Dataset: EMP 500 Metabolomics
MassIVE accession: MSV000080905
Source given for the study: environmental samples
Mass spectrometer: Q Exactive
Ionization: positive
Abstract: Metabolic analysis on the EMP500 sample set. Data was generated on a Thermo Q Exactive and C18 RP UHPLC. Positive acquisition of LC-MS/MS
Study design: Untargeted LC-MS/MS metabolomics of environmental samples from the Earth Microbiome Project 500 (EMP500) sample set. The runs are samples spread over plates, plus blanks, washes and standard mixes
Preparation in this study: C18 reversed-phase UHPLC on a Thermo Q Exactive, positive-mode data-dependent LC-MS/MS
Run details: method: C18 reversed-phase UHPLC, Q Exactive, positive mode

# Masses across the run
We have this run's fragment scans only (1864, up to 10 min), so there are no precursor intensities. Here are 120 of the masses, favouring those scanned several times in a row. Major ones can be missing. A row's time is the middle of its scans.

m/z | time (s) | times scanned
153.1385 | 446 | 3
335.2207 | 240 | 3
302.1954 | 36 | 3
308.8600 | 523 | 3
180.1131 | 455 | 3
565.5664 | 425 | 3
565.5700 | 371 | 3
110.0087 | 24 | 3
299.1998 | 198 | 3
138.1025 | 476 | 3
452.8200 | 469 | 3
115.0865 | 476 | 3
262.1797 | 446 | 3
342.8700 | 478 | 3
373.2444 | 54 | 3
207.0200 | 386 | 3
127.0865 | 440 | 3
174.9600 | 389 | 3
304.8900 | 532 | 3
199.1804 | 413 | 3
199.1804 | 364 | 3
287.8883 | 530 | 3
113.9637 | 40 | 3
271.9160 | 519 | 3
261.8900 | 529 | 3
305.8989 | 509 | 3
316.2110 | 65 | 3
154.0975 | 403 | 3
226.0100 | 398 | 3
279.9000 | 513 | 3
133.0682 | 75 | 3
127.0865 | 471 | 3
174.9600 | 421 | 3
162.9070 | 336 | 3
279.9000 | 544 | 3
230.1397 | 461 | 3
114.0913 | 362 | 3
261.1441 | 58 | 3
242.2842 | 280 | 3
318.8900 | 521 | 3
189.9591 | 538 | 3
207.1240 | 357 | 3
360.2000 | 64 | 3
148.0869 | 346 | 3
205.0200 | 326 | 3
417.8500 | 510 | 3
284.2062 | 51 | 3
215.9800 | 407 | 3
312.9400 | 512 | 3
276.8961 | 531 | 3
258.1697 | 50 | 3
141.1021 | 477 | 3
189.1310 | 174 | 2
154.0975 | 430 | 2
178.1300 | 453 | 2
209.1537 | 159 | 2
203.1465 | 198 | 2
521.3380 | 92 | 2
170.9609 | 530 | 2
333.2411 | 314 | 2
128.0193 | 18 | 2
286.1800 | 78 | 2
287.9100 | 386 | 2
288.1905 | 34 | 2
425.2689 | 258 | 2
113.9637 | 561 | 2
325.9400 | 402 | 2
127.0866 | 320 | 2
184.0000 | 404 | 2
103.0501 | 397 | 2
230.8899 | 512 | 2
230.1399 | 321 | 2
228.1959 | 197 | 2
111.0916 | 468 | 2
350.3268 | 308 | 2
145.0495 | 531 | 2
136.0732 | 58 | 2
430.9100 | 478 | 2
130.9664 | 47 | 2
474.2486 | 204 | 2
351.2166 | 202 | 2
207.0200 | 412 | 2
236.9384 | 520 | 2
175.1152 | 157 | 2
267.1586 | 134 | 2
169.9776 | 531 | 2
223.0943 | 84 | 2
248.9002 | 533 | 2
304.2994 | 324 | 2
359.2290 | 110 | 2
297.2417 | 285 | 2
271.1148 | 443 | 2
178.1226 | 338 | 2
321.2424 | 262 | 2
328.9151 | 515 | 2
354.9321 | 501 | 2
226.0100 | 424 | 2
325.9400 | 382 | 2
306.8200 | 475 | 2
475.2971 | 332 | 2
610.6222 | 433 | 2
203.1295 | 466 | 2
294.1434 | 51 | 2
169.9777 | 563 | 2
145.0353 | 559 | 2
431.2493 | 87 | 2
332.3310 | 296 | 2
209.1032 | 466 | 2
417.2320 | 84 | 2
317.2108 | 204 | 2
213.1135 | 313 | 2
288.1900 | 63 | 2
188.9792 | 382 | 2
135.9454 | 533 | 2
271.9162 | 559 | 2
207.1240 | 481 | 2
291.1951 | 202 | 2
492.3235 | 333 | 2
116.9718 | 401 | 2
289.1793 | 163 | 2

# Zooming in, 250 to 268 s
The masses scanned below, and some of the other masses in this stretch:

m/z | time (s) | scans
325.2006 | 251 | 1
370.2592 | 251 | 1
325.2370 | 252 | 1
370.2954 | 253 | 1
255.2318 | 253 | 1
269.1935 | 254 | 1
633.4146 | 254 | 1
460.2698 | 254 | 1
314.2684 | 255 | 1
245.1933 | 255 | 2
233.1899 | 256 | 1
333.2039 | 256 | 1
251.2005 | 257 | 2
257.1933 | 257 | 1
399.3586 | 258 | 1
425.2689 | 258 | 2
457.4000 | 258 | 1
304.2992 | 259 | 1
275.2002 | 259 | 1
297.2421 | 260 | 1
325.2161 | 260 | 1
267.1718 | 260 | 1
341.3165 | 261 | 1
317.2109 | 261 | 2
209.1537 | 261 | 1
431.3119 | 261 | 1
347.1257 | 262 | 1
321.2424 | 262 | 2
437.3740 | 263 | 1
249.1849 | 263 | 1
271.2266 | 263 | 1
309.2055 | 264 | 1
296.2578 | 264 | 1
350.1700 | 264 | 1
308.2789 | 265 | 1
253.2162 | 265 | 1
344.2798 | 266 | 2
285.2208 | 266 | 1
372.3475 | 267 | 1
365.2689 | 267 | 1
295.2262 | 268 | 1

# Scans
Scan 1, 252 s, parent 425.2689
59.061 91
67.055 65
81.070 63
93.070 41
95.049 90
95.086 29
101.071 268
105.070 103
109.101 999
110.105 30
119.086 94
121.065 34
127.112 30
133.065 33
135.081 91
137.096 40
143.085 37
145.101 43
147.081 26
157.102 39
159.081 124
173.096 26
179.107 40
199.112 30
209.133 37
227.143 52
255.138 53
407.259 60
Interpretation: Tentatively Apo-10a(2)-fucoxanthinal, CC(C=CC=O)=CC=CC=C(C)C=CC=C(C)C(=O)CC12OC1(C)CC(O)CC2(C)C or a related isomer (C27H36O4, [M+H]+). Estimated probability 0.51. Likely class: Prenol lipids.
Assigned peaks: 67.055 = C5H7+; 81.070 = C6H9+; 93.070 = C7H9+; 95.049 = C6H7O+; 105.070 = C8H9+; 109.101 = C8H13+; 119.086 = C9H11+; 135.081 = C9H11O+; 137.096 = C9H13O+; 145.101 = C11H13+; 159.081 = C11H11O+; 179.107 = C11H15O2+; 227.143 = C16H19O+; 255.138 = C17H19O2+; 407.259 = C27H35O3+ loss of H2O
Ranked candidates for C27H36O4 [M+H]+: Apo-10a(2)-fucoxanthinal, CC(C=CC=O)=CC=CC=C(C)C=CC=C(C)C(=O)CC12OC1(C)CC(O)CC2(C)C, p=0.40; CC(C=CC=O)=CC=CC=C(C)C=CC=C(C)C(=O)CC(=O)C1(C)CC(O)CC1(C)C (in silico), p=0.05; something else, p=0.55

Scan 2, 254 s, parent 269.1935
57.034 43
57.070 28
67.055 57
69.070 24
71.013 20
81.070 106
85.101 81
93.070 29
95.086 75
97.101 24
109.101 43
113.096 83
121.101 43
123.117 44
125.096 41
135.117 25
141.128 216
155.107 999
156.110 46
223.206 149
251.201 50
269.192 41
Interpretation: Small ions: 113.096 C7H13O+, 95.086 C7H11+, 85.101 C6H13+, 81.070 C6H9+, 67.055 C5H7+.

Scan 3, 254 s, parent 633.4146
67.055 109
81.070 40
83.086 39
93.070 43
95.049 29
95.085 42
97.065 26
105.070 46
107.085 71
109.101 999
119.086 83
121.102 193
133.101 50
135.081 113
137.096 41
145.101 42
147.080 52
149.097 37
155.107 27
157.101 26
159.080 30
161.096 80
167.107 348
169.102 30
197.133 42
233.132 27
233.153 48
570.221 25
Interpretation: Tentatively 19'-Hydroxyfucoxanthinol, CC(C=CC=C(C=C=C1C(C)(C)CC(O)CC1(C)O)CO)=CC=CC=C(C)C=CC=C(C)C(=O)CC12OC1(C)CC(O)CC2(C)C or a related isomer (C40H56O6, [M+H]+). Estimated probability 0.50. Likely class: Prenol lipids.
Assigned peaks: 67.055 = C5H7+; 81.070 = C6H9+; 93.070 = C7H9+; 95.085 = C7H11+; 105.070 = C8H9+; 107.085 = C8H11+; 109.101 = C8H13+; 119.086 = C9H11+; 121.102 = C9H13+; 133.101 = C10H13+; 135.081 = C9H11O+; 137.096 = C9H13O+; 145.101 = C11H13+; 147.080 = C10H11O+; 161.096 = C11H13O+; 167.107 = C10H15O2+; 197.133 = C15H17+; 233.153 = C15H21O2+

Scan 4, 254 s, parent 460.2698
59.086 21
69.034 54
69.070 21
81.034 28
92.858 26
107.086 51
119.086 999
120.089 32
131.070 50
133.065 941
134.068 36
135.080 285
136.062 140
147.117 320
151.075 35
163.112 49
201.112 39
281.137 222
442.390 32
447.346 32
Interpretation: Likely formula C26H34O6 ([M+NH4]+, ion C26H38NO6+). Estimated probability 0.79.
Assigned peaks: 69.034 = C4H5O+; 107.086 = C8H11+; 119.086 = C9H11+; 131.070 = C6H11O3+; 133.065 = C9H9O+; 135.080 = C9H11O+; 147.117 = C11H15+; 163.112 = C11H15O+

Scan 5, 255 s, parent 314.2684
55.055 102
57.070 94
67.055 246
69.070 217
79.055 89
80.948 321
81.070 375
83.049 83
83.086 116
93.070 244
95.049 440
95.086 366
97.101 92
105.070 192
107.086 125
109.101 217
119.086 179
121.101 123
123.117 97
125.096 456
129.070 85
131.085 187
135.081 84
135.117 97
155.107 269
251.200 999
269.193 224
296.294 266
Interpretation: Likely formula C18H32O3 ([M+NH4]+, ion C18H36NO3+). Estimated probability 0.87.
Assigned peaks: 55.055 = C4H7+; 57.070 = C4H9+; 67.055 = C5H7+; 69.070 = C5H9+; 79.055 = C6H7+; 81.070 = C6H9+; 83.049 = C5H7O+; 83.086 = C6H11+; 93.070 = C7H9+; 95.049 = C6H7O+; 95.086 = C7H11+; 97.101 = C7H13+; 105.070 = C8H9+; 107.086 = C8H11+; 109.101 = C8H13+; 119.086 = C9H11+; 121.101 = C9H13+; 123.117 = C9H15+; 125.096 = C8H13O+; 129.070 = C10H9+; 131.085 = C10H11+; 135.081 = C9H11O+; 135.117 = C10H15+; 155.107 = C9H15O2+; 251.200 = C16H27O2+

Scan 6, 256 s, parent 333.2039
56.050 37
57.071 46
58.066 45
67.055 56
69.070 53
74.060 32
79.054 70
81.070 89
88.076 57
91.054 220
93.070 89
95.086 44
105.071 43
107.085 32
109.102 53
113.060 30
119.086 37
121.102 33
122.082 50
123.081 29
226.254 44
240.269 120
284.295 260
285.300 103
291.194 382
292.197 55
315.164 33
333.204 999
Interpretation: Ion formula probably C20H29O4+. A better scan would help confirm this.

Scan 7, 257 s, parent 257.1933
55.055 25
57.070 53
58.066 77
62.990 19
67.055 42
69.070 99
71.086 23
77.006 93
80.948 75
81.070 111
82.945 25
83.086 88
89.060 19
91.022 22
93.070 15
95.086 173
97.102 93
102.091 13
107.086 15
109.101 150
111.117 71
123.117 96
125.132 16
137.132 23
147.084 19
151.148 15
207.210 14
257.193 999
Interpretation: Small ions: 151.148 C11H19+, 137.132 C10H17+, 125.132 C9H17+, 123.117 C9H15+, 111.117 C8H15+, 109.101 C8H13+, 102.091 C5H12NO+, 97.102 C7H13+, 95.086 C7H11+, 83.086 C6H11+, 81.070 C6H9+, 71.086 C5H11+, 69.070 C5H9+, 67.055 C5H7+, 57.070 C4H9+, 55.055 C4H7+.

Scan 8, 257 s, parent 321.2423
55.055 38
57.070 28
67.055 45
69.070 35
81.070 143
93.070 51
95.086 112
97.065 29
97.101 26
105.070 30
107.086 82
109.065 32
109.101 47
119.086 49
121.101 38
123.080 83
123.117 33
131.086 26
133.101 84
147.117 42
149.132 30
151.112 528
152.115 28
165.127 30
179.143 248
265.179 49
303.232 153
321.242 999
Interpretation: Ion formula C20H33O3+; adduct and structure open. Estimated probability 1.00.
Assigned peaks: 55.055 = C4H7+; 57.070 = C4H9+; 67.055 = C5H7+; 69.070 = C5H9+; 81.070 = C6H9+; 93.070 = C7H9+; 95.086 = C7H11+; 97.065 = C6H9O+; 97.101 = C7H13+; 105.070 = C8H9+; 107.086 = C8H11+; 109.065 = C7H9O+; 109.101 = C8H13+; 119.086 = C9H11+; 121.101 = C9H13+; 123.080 = C8H11O+; 123.117 = C9H15+; 131.086 = C10H11+; 133.101 = C10H13+; 147.117 = C11H15+; 149.132 = C11H17+; 151.112 = C10H15O+; 165.127 = C11H17O+; 179.143 = C12H19O+; 265.179 = C16H25O3+ loss of C4H8; 303.232 = C20H31O2+ loss of H2O; 321.242 = C20H33O3+ precursor

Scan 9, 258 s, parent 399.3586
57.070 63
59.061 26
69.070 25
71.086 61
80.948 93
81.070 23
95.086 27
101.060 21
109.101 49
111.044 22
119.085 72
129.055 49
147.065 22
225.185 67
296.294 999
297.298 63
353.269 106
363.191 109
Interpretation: Likely pendecamaine, CCCCCCCCCCCCCCCC(=O)NCCC[N+](C)(C)CC(=O)[O-] or a close isomer (C23H46N2O3, [M+H]+). Estimated probability 0.83.
Assigned peaks: 57.070 = C4H9+; 71.086 = C5H11+; 109.101 = C8H13+; 119.085 = C9H11+; 129.055 = C6H9O3+; 225.185 = C14H25O2+; 296.294 = C19H38NO+

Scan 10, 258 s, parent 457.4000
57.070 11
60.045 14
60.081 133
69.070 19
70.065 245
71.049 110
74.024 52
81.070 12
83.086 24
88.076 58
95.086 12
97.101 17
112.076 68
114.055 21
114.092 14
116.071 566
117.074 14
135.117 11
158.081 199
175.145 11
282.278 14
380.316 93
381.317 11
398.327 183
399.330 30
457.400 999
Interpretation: Neutral losses: C3H9N to 398.327. Ranked ion formulas (unconfirmed): C26H53N2O4+ 0.58. If right, neutral C26H52N2O4, [M+H]+. If C26H53N2O4+: fragments: 398.327 C23H44NO4+, 380.316 C23H42NO3+, 158.081 C7H12NO3+, 116.071 C5H10NO2+, 112.076 C6H10NO+, 88.076 C4H10NO+, 83.086 C6H11+, 74.024 C2H4NO2+, 71.049 C4H7O+, 70.065 C4H8N+, 60.081 C3H10N+.

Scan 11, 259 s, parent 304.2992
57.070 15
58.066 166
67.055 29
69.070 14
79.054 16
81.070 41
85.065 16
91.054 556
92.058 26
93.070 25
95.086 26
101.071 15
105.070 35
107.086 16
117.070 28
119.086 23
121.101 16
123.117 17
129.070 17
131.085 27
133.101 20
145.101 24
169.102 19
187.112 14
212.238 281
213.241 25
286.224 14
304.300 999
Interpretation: Tentatively Benzododecinium, CCCCCCCCCCCC[N+](C)(C)Cc1ccccc1 or a related isomer (C21H38N, [M]+). Estimated probability 0.66. Likely class: Benzene and substituted derivatives.
Assigned peaks: 58.066 = C3H8N+; 67.055 = C5H7+; 81.070 = C6H9+; 91.054 = C7H7+; 93.070 = C7H9+; 95.086 = C7H11+; 105.070 = C8H9+; 117.070 = C9H9+; 119.086 = C9H11+; 131.085 = C10H11+; 145.101 = C11H13+; 212.238 = C14H30N+ loss of C7H8; 304.300 = C21H38N+ precursor

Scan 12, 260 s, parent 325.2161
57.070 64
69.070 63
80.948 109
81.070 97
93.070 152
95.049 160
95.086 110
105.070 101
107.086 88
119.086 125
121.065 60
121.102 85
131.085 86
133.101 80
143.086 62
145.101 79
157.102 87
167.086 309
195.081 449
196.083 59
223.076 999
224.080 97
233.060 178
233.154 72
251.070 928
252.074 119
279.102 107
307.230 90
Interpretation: Ion formula C22H29O2+; adduct and structure open. A better scan would help confirm this. Some main peaks are unassigned, so the spectrum may be mixed.

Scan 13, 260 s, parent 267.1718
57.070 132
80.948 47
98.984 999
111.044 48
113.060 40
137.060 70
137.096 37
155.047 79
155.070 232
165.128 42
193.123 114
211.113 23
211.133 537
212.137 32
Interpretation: [M+H]+ of C12H27O4P, probably Tributyl phosphate, CCCCOP(=O)(OCCCC)OCCCC. Estimated probability 0.72. Likely class: Organic phosphoric acids and derivatives.
Assigned peaks: 57.070 = C4H9+; 98.984 = H4O4P+; 155.047 = C4H12O4P+; 165.128 = C11H17O+
Ranked candidates for C12H27O4P [M+H]+: Tributyl phosphate, CCCCOP(=O)(OCCCC)OCCCC, p=0.72; Triisobutyl phosphate, CC(C)COP(=O)(OCC(C)C)OCC(C)C, p=0.06; tritert-butyl phosphate, CC(C)(C)OP(=O)(OC(C)(C)C)OC(C)(C)C, p=0.03; something else, p=0.19

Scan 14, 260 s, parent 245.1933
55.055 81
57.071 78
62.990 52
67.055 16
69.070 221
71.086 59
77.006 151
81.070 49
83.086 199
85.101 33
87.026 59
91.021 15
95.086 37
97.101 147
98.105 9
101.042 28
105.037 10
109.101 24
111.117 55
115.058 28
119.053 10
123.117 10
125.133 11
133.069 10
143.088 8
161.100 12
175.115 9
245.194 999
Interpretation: Likely formula C14H28OS ([M+H]+, ion C14H29OS+). Estimated probability 0.80.
Assigned peaks: 55.055 = C4H7+; 57.071 = C4H9+; 62.990 = CH3OS+; 67.055 = C5H7+; 69.070 = C5H9+; 71.086 = C5H11+; 77.006 = C2H5OS+; 81.070 = C6H9+; 83.086 = C6H11+; 85.101 = C6H13+; 87.026 = C4H7S+; 91.021 = C3H7OS+; 95.086 = C7H11+; 97.101 = C7H13+; 101.042 = C5H9S+; 105.037 = C4H9OS+; 109.101 = C8H13+; 111.117 = C8H15+; 115.058 = C6H11S+; 119.053 = C5H11OS+; 123.117 = C9H15+; 125.133 = C9H17+; 133.069 = C6H13OS+; 161.100 = C8H17OS+ loss of C6H12; 245.194 = C14H29OS+ precursor

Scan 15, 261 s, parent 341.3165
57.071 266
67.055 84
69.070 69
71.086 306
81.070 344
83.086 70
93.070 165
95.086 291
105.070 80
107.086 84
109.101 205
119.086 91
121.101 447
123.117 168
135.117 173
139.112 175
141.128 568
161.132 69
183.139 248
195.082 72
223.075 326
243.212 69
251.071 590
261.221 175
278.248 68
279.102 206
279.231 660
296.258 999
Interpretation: Ion formula probably C20H41N2O2+. A better scan would help confirm this. Estimated probability 0.85.
Assigned peaks: 57.071 = C4H9+; 67.055 = C5H7+; 69.070 = C5H9+; 71.086 = C5H11+; 81.070 = C6H9+; 83.086 = C6H11+; 93.070 = C7H9+; 95.086 = C7H11+; 105.070 = C8H9+; 107.086 = C8H11+; 109.101 = C8H13+; 119.086 = C9H11+; 121.101 = C9H13+; 123.117 = C9H15+; 135.117 = C10H15+; 139.112 = C9H15O+; 141.128 = C9H17O+; 161.132 = C12H17+; 183.139 = C11H19O2+; 278.248 = C18H32NO+; 296.258 = C18H34NO2+ loss of C2H7N
Ranked candidates for C20H40N2O2 [M+H]+: CC(C)CCC(CC(=O)NCCCN(C)C)C1CCOC(C)(C)C1, p=0.25; something else, p=0.75

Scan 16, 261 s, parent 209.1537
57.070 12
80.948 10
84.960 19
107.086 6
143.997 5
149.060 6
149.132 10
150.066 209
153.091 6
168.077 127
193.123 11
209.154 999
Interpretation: Ion formula C13H21O2+; adduct and structure open. A better scan would help confirm this.

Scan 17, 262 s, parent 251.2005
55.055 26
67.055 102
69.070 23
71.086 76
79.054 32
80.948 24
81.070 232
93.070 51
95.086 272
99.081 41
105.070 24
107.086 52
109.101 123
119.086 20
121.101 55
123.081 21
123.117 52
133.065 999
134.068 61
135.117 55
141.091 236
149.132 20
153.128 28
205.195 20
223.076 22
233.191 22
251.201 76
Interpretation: Ion formula C16H27O2+; adduct and structure open. Estimated probability 1.00.
Assigned peaks: 67.055 = C5H7+; 71.086 = C5H11+; 81.070 = C6H9+; 93.070 = C7H9+; 95.086 = C7H11+; 99.081 = C6H11O+; 107.086 = C8H11+; 109.101 = C8H13+; 121.101 = C9H13+; 123.117 = C9H15+; 133.065 = C9H9O+; 135.117 = C10H15+; 141.091 = C8H13O2+; 251.201 = C16H27O2+ precursor

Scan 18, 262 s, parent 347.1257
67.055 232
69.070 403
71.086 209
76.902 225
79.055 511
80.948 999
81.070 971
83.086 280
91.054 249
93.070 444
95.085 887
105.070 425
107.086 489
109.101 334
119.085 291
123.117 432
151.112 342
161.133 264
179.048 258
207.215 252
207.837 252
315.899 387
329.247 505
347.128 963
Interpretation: Likely formula C20H20O4 ([M+Na]+, ion C20H20NaO4+). Another ion of the same compound would help confirm this. Estimated probability 0.86.
Assigned peaks: 67.055 = C5H7+; 69.070 = C5H9+; 71.086 = C5H11+; 79.055 = C6H7+; 81.070 = C6H9+; 83.086 = C6H11+; 91.054 = C7H7+; 93.070 = C7H9+; 95.085 = C7H11+; 105.070 = C8H9+; 107.086 = C8H11+; 109.101 = C8H13+; 119.085 = C9H11+; 123.117 = C9H15+; 151.112 = C10H15O+; 161.133 = C12H17+; 347.128 = C20H20NaO4+ precursor

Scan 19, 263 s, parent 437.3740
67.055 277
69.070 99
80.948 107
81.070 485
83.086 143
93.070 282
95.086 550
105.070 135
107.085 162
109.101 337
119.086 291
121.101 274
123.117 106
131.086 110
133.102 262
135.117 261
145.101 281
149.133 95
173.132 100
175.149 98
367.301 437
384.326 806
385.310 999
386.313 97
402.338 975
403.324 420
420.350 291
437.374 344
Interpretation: Neutral losses: NH3 to 420.350, H2O + NH3 to 402.338. Ranked ion formulas (unconfirmed): C26H49N2O3+ 0.92. If right, neutral C26H48N2O3, [M+H]+. If C26H49N2O3+: assigned ions: 420.350 C26H46NO3+, 402.338 C26H44NO2+, 384.326 C26H42NO+, 175.149 C13H19+, 173.132 C13H17+, 149.133 C11H17+, 145.101 C11H13+, 135.117 C10H15+, 133.102 C10H13+, 131.086 C10H11+, 123.117 C9H15+, 121.101 C9H13+, 119.086 C9H11+, 109.101 C8H13+, 107.085 C8H11+, 105.070 C8H9+, 95.086 C7H11+, 93.070 C7H9+, 83.086 C6H11+, 81.070 C6H9+, 69.070 C5H9+, 67.055 C5H7+.

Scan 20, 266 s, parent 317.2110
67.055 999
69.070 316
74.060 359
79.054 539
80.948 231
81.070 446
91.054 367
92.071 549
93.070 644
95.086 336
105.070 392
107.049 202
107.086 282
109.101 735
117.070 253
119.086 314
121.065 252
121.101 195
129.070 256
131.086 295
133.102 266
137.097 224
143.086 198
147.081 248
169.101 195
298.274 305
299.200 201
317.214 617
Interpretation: Neutral losses: H2O to 299.200. Small ions: 169.101 C13H13+, 143.086 C11H11+, 137.097 C9H13O+, 133.102 C10H13+, 131.086 C10H11+, 129.070 C10H9+, 121.101 C9H13+, 121.065 C8H9O+, 119.086 C9H11+, 117.070 C9H9+, 109.101 C8H13+, 107.086 C8H11+, 105.070 C8H9+, 95.086 C7H11+, 93.070 C7H9+, 92.071 C3H10NO2+, 91.054 C7H7+, 81.070 C6H9+, 79.054 C6H7+, 74.060 C3H8NO+, 69.070 C5H9+, 67.055 C5H7+.

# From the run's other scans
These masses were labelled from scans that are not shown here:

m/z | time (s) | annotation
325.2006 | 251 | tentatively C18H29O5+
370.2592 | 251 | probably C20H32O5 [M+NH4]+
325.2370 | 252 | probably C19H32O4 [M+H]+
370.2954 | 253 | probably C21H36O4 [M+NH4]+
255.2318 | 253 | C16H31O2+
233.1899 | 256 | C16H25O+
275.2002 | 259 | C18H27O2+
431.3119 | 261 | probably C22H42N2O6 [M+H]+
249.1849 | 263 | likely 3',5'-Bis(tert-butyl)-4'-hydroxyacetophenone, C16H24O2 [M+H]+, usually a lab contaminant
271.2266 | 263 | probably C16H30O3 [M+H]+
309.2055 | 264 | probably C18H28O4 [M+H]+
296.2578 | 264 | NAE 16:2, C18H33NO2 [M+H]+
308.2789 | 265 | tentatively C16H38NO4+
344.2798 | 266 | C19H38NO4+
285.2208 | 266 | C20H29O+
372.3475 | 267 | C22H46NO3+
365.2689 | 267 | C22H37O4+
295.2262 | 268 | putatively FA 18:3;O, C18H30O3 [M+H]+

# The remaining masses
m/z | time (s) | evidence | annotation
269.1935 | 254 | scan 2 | unlabelled
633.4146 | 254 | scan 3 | tentatively 19'-Hydroxyfucoxanthinol or an isomer, C40H56O6 [M+H]+
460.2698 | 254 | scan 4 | probably C26H34O6 [M+NH4]+
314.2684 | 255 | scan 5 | probably C18H32O3 [M+NH4]+
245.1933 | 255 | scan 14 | probably C14H28OS [M+H]+
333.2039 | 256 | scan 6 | tentatively C20H29O4+
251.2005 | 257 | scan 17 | C16H27O2+
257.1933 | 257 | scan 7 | unlabelled
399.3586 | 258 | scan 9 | likely pendecamaine or an isomer, C23H46N2O3 [M+H]+, usually a lab contaminant
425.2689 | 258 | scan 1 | tentatively Apo-10a(2)-fucoxanthinal or an isomer, C27H36O4 [M+H]+
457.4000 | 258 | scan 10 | unlabelled
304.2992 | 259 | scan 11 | tentatively Benzododecinium or an isomer, C21H38N [M]+, usually a lab contaminant
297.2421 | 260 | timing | probably [M+H]+ of the molecule that gives 314.2684 (C18H32O3)
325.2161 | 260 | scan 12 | probably C22H29O2+ (the spectrum may be mixed)
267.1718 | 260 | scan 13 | likely Tributyl phosphate, C12H27O4P [M+H]+, usually a lab contaminant
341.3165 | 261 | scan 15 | tentatively C20H41N2O2+
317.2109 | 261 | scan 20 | unlabelled
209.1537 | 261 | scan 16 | probably C13H21O2+
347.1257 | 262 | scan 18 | probably C20H20O4 [M+Na]+
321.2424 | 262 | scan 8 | C20H33O3+
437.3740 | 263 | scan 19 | unlabelled
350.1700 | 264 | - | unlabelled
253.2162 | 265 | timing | probably [M+H-H2O]+ of the molecule that gives 271.2266 (C16H30O3)

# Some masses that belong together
- At 255 s, 2 masses probably come from one molecule, C18H32O3: 314.2684 [M+NH4]+ and 297.2421 [M+H]+.
- At 263 s, 2 masses probably come from one molecule, C16H30O3: 271.2266 [M+H]+ and 253.2162 [M+H-H2O]+.